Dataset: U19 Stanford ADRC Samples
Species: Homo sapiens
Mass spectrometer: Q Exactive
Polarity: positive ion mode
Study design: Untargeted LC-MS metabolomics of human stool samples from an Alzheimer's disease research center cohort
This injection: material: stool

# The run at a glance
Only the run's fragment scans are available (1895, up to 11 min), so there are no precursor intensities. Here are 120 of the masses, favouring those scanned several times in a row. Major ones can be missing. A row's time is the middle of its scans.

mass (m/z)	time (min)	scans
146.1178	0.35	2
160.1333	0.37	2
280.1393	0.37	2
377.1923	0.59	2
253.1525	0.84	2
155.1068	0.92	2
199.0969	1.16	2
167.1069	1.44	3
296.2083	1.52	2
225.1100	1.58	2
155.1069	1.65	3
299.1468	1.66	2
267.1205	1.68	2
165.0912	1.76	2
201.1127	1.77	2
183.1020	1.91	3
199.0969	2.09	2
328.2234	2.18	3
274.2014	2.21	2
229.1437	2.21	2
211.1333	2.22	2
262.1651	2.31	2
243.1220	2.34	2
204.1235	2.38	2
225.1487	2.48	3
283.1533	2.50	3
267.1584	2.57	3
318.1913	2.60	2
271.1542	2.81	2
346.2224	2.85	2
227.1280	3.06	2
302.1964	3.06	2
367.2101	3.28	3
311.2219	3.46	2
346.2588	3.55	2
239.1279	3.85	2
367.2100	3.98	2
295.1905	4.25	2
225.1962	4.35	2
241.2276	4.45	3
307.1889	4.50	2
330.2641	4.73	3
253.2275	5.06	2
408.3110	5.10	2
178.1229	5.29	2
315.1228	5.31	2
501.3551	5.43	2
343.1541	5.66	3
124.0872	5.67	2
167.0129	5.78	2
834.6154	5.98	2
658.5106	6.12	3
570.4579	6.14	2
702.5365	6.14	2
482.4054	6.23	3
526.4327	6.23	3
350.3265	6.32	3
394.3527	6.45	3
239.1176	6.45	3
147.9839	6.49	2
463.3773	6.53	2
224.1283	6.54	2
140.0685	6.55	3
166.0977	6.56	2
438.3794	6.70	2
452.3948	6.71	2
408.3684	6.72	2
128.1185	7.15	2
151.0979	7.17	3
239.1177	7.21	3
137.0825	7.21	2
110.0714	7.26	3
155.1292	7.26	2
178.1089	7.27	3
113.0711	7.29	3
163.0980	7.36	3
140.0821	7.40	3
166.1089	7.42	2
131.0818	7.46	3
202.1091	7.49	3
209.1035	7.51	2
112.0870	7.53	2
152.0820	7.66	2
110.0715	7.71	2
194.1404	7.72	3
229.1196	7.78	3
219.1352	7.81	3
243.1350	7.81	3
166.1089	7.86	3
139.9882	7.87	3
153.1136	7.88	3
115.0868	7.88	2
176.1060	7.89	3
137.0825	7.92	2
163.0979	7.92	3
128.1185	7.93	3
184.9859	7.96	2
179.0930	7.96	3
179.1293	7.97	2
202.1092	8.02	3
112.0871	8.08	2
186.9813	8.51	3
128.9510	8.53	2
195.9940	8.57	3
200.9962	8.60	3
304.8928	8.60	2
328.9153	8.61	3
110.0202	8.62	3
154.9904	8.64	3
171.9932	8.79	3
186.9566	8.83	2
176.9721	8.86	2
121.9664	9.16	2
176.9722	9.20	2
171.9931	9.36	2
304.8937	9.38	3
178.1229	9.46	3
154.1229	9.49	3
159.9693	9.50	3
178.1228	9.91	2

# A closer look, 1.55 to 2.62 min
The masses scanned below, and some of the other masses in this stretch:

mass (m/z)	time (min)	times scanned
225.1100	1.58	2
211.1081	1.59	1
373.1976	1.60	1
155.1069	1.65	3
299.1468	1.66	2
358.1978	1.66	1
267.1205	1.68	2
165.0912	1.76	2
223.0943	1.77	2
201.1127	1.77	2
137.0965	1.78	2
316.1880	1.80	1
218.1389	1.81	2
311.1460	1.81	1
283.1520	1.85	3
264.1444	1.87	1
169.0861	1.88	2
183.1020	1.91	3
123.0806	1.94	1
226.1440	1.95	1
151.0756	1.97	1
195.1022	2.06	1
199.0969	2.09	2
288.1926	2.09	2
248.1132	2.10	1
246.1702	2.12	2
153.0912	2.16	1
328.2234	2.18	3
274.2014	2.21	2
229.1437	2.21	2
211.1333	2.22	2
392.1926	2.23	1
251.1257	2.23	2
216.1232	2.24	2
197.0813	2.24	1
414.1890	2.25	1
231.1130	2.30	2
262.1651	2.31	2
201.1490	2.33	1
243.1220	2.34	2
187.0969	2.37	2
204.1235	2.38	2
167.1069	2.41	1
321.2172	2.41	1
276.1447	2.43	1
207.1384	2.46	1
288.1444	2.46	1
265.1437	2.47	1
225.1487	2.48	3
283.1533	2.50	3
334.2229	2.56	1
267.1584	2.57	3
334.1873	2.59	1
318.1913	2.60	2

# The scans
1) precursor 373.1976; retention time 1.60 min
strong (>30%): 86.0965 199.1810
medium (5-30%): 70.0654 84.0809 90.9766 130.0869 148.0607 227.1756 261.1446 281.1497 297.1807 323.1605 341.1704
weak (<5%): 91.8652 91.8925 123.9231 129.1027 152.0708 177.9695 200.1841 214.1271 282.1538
Small ions: 148.0607 C5H10NO4+, 130.0869 C6H12NO2+, 86.0965 C5H12N+, 84.0809 C5H10N+, 70.0654 C4H8N+. Possible markers: 86.0965 (leucine or isoleucine immonium), 84.0809 (lysine or pipecolate immonium). Ranked ion formulas (unconfirmed): C17H29N2O7+ 0.41.

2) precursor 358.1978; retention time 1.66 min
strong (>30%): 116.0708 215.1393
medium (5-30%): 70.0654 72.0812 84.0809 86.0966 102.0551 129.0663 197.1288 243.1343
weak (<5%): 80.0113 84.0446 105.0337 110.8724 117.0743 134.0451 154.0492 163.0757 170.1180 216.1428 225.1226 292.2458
Tentatively Glu-Ile-Pro, CCC(C)C(NC(=O)C(N)CCC(=O)O)C(=O)N1CCCC1C(=O)O or a related isomer (C16H27N3O6, [M+H]+). Estimated probability 0.51. Class: Carboxylic acids and derivatives.
Chance of each structure for C16H27N3O6 [M+H]+:
Glu-Ile-Pro, CCC(C)C(NC(=O)C(N)CCC(=O)O)C(=O)N1CCCC1C(=O)O, p=0.24
Glu-Leu-Pro, CC(C)CC(NC(=O)C(N)CCC(=O)O)C(=O)N1CCCC1C(=O)O, p=0.11
something else, p=0.65
Peak assignments:
70.0654 C4H8N+
72.0812 C4H10N+
84.0446 C4H6NO+
84.0809 C5H10N+
86.0966 C5H12N+
102.0551 C4H8NO2+
116.0708 C5H10NO2+
129.0663 C5H9N2O2+
197.1288 C10H17N2O2+ (loss of C6H11NO4)
215.1393 C10H19N2O3+ (loss of C6H9NO3)
243.1343 C11H19N2O4+ (loss of C5H9NO2)

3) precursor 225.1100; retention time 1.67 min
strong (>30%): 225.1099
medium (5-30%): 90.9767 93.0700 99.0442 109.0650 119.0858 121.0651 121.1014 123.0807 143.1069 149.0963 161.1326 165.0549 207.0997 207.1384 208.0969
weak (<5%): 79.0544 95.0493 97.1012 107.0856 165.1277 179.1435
C10H18NaO4+; most likely C10H18O4 as [M+Na]+. No structure assigned. A better scan would help confirm this. Estimated probability 0.72.
Peak assignments:
79.0544 C6H7+
93.0700 C7H9+
95.0493 C6H7O+
97.1012 C7H13+ (loss of C3H5NaO4)
99.0442 C5H7O2+ (loss of C5H11NaO2)
107.0856 C8H11+
109.0650 C7H9O+
119.0858 C9H11+
121.0651 C8H9O+
121.1014 C9H13+
123.0807 C8H11O+
143.1069 C8H15O2+ (loss of C2H3NaO2)
149.0963 C10H13O+
207.0997 C10H16NaO3+ (loss of H2O)
225.1099 C10H18NaO4+ (precursor)

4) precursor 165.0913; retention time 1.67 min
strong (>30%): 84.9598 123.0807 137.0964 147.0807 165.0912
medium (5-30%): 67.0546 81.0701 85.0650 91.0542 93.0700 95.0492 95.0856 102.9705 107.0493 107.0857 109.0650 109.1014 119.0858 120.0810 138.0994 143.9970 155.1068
Mass differences fit H2O to 147.0807, CO to 137.0964, C2H2O to 123.0807, CH2O2 to 119.0858. Small ions: 137.0964 C9H13O+, 123.0807 C8H11O+, 120.0810 C8H10N+, 119.0858 C9H11+, 109.1014 C8H13+, 109.0650 C7H9O+, 107.0857 C8H11+, 107.0493 C7H7O+, 95.0856 C7H11+, 95.0492 C6H7O+, 93.0700 C7H9+, 91.0542 C7H7+, 85.0650 C5H9O+, 81.0701 C6H9+, 67.0546 C5H7+. Possible markers: 120.0810 (phenylalanine immonium).

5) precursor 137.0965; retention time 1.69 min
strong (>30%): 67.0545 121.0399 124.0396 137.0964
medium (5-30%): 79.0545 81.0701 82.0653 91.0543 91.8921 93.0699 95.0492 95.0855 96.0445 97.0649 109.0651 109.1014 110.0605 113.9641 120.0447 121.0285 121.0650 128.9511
Tentative composition C9H13O+. Estimated probability 0.80.
Peak assignments:
67.0545 C5H7+ (loss of C4H6O)
79.0545 C6H7+ (loss of C3H6O)
81.0701 C6H9+ (loss of C3H4O)
91.0543 C7H7+ (loss of C2H6O)
93.0699 C7H9+ (loss of C2H4O)
95.0492 C6H7O+ (loss of C3H6)
95.0855 C7H11+ (loss of C2H2O)
97.0649 C6H9O+ (loss of C3H4)
109.0651 C7H9O+ (loss of C2H4)
109.1014 C8H13+ (loss of CO)
121.0650 C8H9O+ (loss of CH4)
137.0964 C9H13O+ (precursor)

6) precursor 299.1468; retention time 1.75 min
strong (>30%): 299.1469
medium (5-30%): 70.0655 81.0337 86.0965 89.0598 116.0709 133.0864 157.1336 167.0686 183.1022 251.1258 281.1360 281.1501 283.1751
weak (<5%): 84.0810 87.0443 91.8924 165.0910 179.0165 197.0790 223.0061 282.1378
Mass differences fit H2O to 281.1360. Ranked ion formulas (unconfirmed): C11H19N6O4+ 0.85. The first would be C11H18N6O4 as [M+H]+. Assuming C11H19N6O4+: peaks explained: 281.1360 C11H17N6O3+, 251.1258 C10H15N6O2+, 197.0790 C6H9N6O2+, 157.1336 C8H17N2O+, 133.0864 C6H13O3+, 116.0709 C5H10NO2+, 89.0598 C4H9O2+, 87.0443 C4H7O2+, 86.0965 C5H12N+, 84.0810 C5H10N+, 81.0337 C5H5O+, 70.0655 C4H8N+.

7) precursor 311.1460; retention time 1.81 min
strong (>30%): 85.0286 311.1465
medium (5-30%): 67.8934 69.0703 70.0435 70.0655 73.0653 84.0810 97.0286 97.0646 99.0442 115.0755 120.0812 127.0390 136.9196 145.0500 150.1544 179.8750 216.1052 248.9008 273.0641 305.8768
Small ions: 145.0500 C6H9O4+, 127.0390 C6H7O3+, 115.0755 C6H11O2+, 99.0442 C5H7O2+, 97.0646 C6H9O+, 97.0286 C5H5O2+, 85.0286 C4H5O2+, 84.0810 C5H10N+, 73.0653 C4H9O+, 70.0655 C4H8N+, 69.0703 C5H9+. Possible markers: 84.0810 (lysine or pipecolate immonium), 70.0655 (proline immonium).

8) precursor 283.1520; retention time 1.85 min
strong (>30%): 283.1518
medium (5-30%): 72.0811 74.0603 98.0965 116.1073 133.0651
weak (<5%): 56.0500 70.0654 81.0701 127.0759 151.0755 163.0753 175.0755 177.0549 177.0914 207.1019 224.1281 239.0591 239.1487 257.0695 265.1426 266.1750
Mass differences fit H2O to 265.1426. Small ions: 127.0759 C7H11O2+, 116.1073 C6H14NO+, 98.0965 C6H12N+, 81.0701 C6H9+, 74.0603 C3H8NO+, 72.0811 C4H10N+, 70.0654 C4H8N+, 56.0500 C3H6N+.

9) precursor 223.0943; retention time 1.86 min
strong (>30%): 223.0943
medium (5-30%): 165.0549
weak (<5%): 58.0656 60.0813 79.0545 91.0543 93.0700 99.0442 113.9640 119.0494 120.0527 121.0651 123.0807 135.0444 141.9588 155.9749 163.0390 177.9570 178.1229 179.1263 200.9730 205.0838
C10H16NaO4+; most likely C10H16O4 as [M+Na]+. No structure assigned.

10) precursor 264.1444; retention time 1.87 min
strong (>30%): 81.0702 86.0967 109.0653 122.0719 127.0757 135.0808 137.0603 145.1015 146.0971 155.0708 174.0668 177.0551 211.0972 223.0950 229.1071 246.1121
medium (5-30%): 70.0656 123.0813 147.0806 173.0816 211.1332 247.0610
Tentative composition C11H22NO6+. This ion alone may not settle the call. Estimated probability 0.67.
Peak assignments:
81.0702 C6H9+ (loss of C5H13NO6)
109.0653 C7H9O+
122.0719 C8H10O+•
123.0813 C8H11O+
127.0757 C7H11O2+ (loss of C4H11NO4)
135.0808 C9H11O+
137.0603 C8H9O2+
147.0806 C10H11O+
155.0708 C8H11O3+
173.0816 C8H13O4+ (loss of C3H9NO2)
174.0668 C11H10O2+•
211.0972 C11H15O4+ (loss of 2 H2O + NH3)
229.1071 C11H17O5+ (loss of H2O + NH3)

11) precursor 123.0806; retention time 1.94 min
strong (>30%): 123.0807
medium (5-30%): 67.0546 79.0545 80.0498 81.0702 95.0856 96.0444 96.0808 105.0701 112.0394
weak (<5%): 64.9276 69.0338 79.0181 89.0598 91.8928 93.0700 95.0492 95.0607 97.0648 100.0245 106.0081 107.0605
The ion is C8H11O+. Estimated probability 0.99.
Peak assignments:
67.0546 C5H7+ (loss of C3H4O)
69.0338 C4H5O+ (loss of C4H6)
79.0181 C5H3O+ (loss of C3H8)
79.0545 C6H7+ (loss of C2H4O)
81.0702 C6H9+ (loss of C2H2O)
93.0700 C7H9+ (loss of CH2O)
95.0492 C6H7O+ (loss of C2H4)
95.0856 C7H11+ (loss of CO)
97.0648 C6H9O+ (loss of C2H2)
105.0701 C8H9+ (loss of H2O)
123.0807 C8H11O+ (precursor)

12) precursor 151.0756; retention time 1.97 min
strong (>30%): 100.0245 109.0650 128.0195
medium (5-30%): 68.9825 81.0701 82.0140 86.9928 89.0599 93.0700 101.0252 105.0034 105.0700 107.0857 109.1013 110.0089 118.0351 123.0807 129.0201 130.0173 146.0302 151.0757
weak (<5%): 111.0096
The ion is C9H11O2+. Some main peaks are unassigned, so the spectrum may be mixed.

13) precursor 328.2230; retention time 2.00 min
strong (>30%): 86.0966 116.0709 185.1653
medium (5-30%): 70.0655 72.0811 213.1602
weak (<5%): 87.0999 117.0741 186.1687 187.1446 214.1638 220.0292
C16H30N3O4+; most likely C16H29N3O4 as [M+H]+. No structure assigned. Estimated probability 0.99. Class: Carboxylic acids and derivatives.
Chance of each structure for C16H29N3O4 [M+H]+:
Ile-Val-Pro, CCC(C)C(N)C(=O)NC(C(=O)N1CCCC1C(=O)O)C(C)C, p=0.10
Val-Ile-Pro, CCC(C)C(NC(=O)C(N)C(C)C)C(=O)N1CCCC1C(=O)O, p=0.08
Leu-Val-Pro, CC(C)CC(N)C(=O)NC(C(=O)N1CCCC1C(=O)O)C(C)C, p=0.06
Val-Leu-Pro, CC(C)CC(NC(=O)C(N)C(C)C)C(=O)N1CCCC1C(=O)O, p=0.04
something else, p=0.72
Peak assignments:
70.0655 C4H8N+
72.0811 C4H10N+
86.0966 C5H12N+
116.0709 C5H10NO2+
185.1653 C10H21N2O+ (loss of C6H9NO3)
213.1602 C11H21N2O2+ (loss of C5H9NO2)

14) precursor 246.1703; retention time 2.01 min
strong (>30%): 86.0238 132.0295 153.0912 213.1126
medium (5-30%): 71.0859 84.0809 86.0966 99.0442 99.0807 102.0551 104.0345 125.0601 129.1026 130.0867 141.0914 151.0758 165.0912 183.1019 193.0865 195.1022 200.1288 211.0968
Tentative composition C12H24NO4+. Estimated probability 0.87.
Peak assignments:
71.0859 C5H11+ (loss of C7H13NO4)
84.0809 C5H10N+ (loss of C7H14O4)
86.0238 C3H4NO2+ (loss of C9H20O2)
86.0966 C5H12N+ (loss of C7H12O4)
99.0442 C5H7O2+ (loss of C7H17NO2)
99.0807 C6H11O+ (loss of C6H13NO3)
102.0551 C4H8NO2+ (loss of C8H16O2)
104.0345 C3H6NO3+ (loss of C9H18O)
125.0601 C7H9O2+
130.0867 C6H12NO2+ (loss of C6H12O2)
132.0295 C4H6NO4+ (loss of C8H18)
141.0914 C8H13O2+ (loss of C4H11NO2)
151.0758 C9H11O2+
153.0912 C9H13O2+
165.0912 C10H13O2+
183.1019 C10H15O3+
200.1288 C10H18NO3+ (loss of C2H6O)

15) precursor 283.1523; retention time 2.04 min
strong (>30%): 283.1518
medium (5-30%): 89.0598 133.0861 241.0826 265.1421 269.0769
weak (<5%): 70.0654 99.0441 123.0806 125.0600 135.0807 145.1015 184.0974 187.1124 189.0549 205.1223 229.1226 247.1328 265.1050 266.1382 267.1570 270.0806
Mass differences fit H2O to 265.1421. Small ions: 145.1015 C11H13+, 135.0807 C9H11O+, 133.0861 C6H13O3+, 125.0600 C7H9O2+, 123.0806 C8H11O+, 99.0441 C5H7O2+, 89.0598 C4H9O2+, 70.0654 C4H8N+. Possible markers: 133.0861 (polyethylene glycol unit), 89.0598 (polyethylene glycol unit).

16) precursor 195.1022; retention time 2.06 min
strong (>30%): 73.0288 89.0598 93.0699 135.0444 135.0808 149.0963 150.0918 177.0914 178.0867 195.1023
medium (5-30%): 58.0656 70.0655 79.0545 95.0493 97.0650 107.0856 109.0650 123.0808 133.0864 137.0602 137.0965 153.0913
Mass differences fit H2O to 177.0914, C2H2O to 153.0913, CH2O2 to 149.0963, C2H4O2 to 135.0808. Small ions: 153.0913 C9H13O2+, 150.0918 C9H12NO+, 149.0963 C10H13O+, 137.0965 C9H13O+, 137.0602 C8H9O2+, 135.0808 C9H11O+, 123.0808 C8H11O+, 109.0650 C7H9O+, 107.0856 C8H11+, 97.0650 C6H9O+, 95.0493 C6H7O+, 93.0699 C7H9+, 89.0598 C4H9O2+, 79.0545 C6H7+, 73.0288 C3H5O2+, 70.0655 C4H8N+, 58.0656 C3H8N+. Possible markers: 89.0598 (polyethylene glycol unit), 70.0655 (proline immonium).

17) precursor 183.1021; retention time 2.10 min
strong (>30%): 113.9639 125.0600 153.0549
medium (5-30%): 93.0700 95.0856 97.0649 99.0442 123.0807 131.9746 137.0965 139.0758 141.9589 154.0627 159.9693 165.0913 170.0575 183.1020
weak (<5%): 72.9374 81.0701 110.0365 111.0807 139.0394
C10H15O3+; most likely C10H14O3 as [M+H]+. No structure assigned. Estimated probability 0.78.
Peak assignments:
93.0700 C7H9+ (loss of C3H6O3)
95.0856 C7H11+ (loss of C3H4O3)
97.0649 C6H9O+ (loss of C4H6O2)
99.0442 C5H7O2+ (loss of C5H8O)
111.0807 C7H11O+ (loss of C3H4O2)
123.0807 C8H11O+ (loss of C2H4O2)
125.0600 C7H9O2+ (loss of C3H6O)
137.0965 C9H13O+ (loss of CH2O2)
139.0758 C8H11O2+ (loss of C2H4O)
153.0549 C8H9O3+ (loss of C2H6)
154.0627 C8H10O3+•
165.0913 C10H13O2+ (loss of H2O)
183.1020 C10H15O3+ (precursor)

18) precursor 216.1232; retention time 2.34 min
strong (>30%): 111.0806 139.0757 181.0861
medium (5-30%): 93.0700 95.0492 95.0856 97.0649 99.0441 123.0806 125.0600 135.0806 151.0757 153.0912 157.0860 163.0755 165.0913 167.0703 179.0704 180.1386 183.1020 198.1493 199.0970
The ion is C10H18NO4+. A better scan would help confirm this. Estimated probability 0.98.
Peak assignments:
93.0700 C7H9+ (loss of C3H9NO4)
95.0492 C6H7O+ (loss of C4H11NO3)
95.0856 C7H11+ (loss of C3H7NO4)
97.0649 C6H9O+ (loss of C4H9NO3)
99.0441 C5H7O2+ (loss of C5H11NO2)
111.0806 C7H11O+ (loss of C3H7NO3)
123.0806 C8H11O+ (loss of C2H7NO3)
125.0600 C7H9O2+ (loss of C3H9NO2)
135.0806 C9H11O+
139.0757 C8H11O2+ (loss of C2H7NO2)
151.0757 C9H11O2+
153.0912 C9H13O2+ (loss of CH5NO2)
157.0860 C8H13O3+ (loss of C2H5NO)
163.0755 C10H11O2+ (loss of 2 H2O + NH3)
167.0703 C9H11O3+
181.0861 C10H13O3+ (loss of H2O + NH3)
199.0970 C10H15O4+ (loss of NH3)

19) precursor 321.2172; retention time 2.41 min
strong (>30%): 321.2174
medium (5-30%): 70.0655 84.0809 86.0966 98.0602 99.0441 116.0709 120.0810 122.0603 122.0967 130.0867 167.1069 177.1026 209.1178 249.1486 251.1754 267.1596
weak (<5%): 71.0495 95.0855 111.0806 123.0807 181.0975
Tentative composition C18H29N2O3+. A better scan would help confirm this. Estimated probability 0.68.
Peak assignments:
70.0655 C4H8N+
71.0495 C4H7O+
84.0809 C5H10N+
86.0966 C5H12N+
95.0855 C7H11+
98.0602 C5H8NO+
99.0441 C5H7O2+
111.0806 C7H11O+
116.0709 C5H10NO2+
120.0810 C8H10N+
122.0603 C7H8NO+ (loss of C11H21NO2)
122.0967 C8H12N+ (loss of C10H17NO3)
123.0807 C8H11O+ (loss of C10H18N2O2)
130.0867 C6H12NO2+ (loss of C12H17NO)
167.1069 C10H15O2+ (loss of C8H14N2O)
177.1026 C10H13N2O+ (loss of C8H16O2)
181.0975 C9H13N2O2+ (loss of C9H16O)
209.1178 C12H17O3+ (loss of C6H12N2)
249.1486 C15H21O3+ (loss of C3H8N2)
251.1754 C14H23N2O2+ (loss of C4H6O)
321.2174 C18H29N2O3+ (precursor)

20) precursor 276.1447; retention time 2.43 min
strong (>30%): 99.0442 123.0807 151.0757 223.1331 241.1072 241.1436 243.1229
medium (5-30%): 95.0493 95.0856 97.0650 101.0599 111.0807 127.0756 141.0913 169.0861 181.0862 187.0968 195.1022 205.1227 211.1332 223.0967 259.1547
Tentative composition C12H22NO6+. Estimated probability 0.58.
Peak assignments:
95.0493 C6H7O+ (loss of C6H15NO5)
95.0856 C7H11+ (loss of C5H11NO6)
97.0650 C6H9O+ (loss of C6H13NO5)
99.0442 C5H7O2+ (loss of C7H15NO4)
101.0599 C5H9O2+ (loss of C7H13NO4)
111.0807 C7H11O+ (loss of C5H11NO5)
123.0807 C8H11O+ (loss of C4H11NO5)
127.0756 C7H11O2+ (loss of C5H11NO4)
141.0913 C8H13O2+ (loss of C4H9NO4)
151.0757 C9H11O2+
169.0861 C9H13O3+ (loss of C3H9NO3)
181.0862 C10H13O3+
187.0968 C9H15O4+ (loss of C3H7NO2)
195.1022 C11H15O3+
223.0967 C12H15O4+ (loss of 2 H2O + NH3)
241.1072 C12H17O5+ (loss of H2O + NH3)

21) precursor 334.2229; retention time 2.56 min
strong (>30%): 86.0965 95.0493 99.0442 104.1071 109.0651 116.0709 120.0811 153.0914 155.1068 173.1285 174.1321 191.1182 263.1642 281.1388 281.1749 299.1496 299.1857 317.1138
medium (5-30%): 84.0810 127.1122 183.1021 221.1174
Tentative composition C16H32NO6+. Estimated probability 0.68.
Peak assignments:
84.0810 C5H10N+
86.0965 C5H12N+
95.0493 C6H7O+
99.0442 C5H7O2+
104.1071 C5H14NO+
109.0651 C7H9O+
116.0709 C5H10NO2+
120.0811 C8H10N+
127.1122 C8H15O+
153.0914 C9H13O2+
155.1068 C9H15O2+ (loss of C7H17NO4)
183.1021 C10H15O3+
221.1174 C13H17O3+
263.1642 C16H23O3+
281.1749 C16H25O4+ (loss of 2 H2O + NH3)
299.1857 C16H27O5+ (loss of H2O + NH3)

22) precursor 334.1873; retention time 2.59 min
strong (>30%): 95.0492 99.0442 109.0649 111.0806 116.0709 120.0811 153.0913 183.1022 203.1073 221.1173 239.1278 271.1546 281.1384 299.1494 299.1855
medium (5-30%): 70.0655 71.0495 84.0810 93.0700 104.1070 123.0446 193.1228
Mass differences fit H2O + NH3 to 299.1494. Small ions: 153.0913 C9H13O2+, 123.0446 C7H7O2+, 120.0811 C8H10N+, 116.0709 C5H10NO2+, 111.0806 C7H11O+, 109.0649 C7H9O+, 104.1070 C5H14NO+, 99.0442 C5H7O2+, 95.0492 C6H7O+, 93.0700 C7H9+, 84.0810 C5H10N+, 71.0495 C4H7O+, 70.0655 C4H8N+. Possible markers: 120.0811 (phenylalanine immonium), 104.1070 (choline), 84.0810 (lysine or pipecolate immonium). Ranked ion formulas (unconfirmed): C15H28NO7+ 0.38.

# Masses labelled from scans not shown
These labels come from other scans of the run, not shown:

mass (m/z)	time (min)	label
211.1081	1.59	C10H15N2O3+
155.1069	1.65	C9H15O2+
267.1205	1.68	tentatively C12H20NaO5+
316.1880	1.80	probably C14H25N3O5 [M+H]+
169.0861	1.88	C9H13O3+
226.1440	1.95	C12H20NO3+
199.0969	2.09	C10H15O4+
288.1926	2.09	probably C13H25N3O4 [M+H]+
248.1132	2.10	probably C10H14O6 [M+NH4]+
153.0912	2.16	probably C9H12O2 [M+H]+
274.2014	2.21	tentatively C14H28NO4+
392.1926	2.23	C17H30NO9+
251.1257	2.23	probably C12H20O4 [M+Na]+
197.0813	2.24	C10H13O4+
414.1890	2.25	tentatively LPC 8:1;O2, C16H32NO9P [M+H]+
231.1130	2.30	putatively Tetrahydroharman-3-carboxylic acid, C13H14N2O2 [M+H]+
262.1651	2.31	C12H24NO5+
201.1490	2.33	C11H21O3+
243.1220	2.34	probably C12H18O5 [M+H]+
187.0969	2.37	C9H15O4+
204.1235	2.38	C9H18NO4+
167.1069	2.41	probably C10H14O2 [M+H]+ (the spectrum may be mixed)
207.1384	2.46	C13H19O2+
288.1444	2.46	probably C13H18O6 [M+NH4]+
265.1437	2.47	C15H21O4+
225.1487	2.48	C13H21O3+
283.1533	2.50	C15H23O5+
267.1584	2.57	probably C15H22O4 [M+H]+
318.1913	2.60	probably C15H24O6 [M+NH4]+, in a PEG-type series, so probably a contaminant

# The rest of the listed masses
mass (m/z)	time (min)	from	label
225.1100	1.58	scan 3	probably C10H18O4 [M+Na]+
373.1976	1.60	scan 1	not assigned
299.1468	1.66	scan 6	not assigned
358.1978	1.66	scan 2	tentatively Glu-Ile-Pro or an isomer, C16H27N3O6 [M+H]+
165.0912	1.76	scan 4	not assigned
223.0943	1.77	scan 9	probably C10H16O4 [M+Na]+
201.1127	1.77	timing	probably [M+H]+ of the molecule that gives 223.0943 (C10H16O4)
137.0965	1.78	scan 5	tentatively C9H13O+
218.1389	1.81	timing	probably [M+NH4]+ of the molecule that gives 223.0943 (C10H16O4)
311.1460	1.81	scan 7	not assigned
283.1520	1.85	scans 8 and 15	not assigned
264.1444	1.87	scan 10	tentatively C11H22NO6+
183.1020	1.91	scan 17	probably C10H14O3 [M+H]+
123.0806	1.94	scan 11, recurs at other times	C8H11O+ (perhaps background, or a peak's tail)
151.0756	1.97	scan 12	probably C9H11O2+ (the spectrum may be mixed)
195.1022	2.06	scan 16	not assigned
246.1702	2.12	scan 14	tentatively C12H24NO4+
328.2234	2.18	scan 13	probably C16H29N3O4 [M+H]+
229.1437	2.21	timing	probably [M+H]+ of the molecule that gives 251.1257 (C12H20O4)
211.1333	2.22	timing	probably [M+H-H2O]+ of the molecule that gives 251.1257 (C12H20O4)
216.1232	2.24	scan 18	probably C10H18NO4+
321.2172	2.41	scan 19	tentatively C18H29N2O3+
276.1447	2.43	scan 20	tentatively C12H22NO6+
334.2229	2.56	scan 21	tentatively C16H32NO6+
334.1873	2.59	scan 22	not assigned

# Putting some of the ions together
- At 1.77 min, 3 masses probably come from one molecule, C10H16O4: 223.0943 [M+Na]+, 201.1127 [M+H]+ and 218.1389 [M+NH4]+.
- At 2.23 min, 3 masses probably come from one molecule, C12H20O4: 251.1257 [M+Na]+, 229.1437 [M+H]+ and 211.1333 [M+H-H2O]+.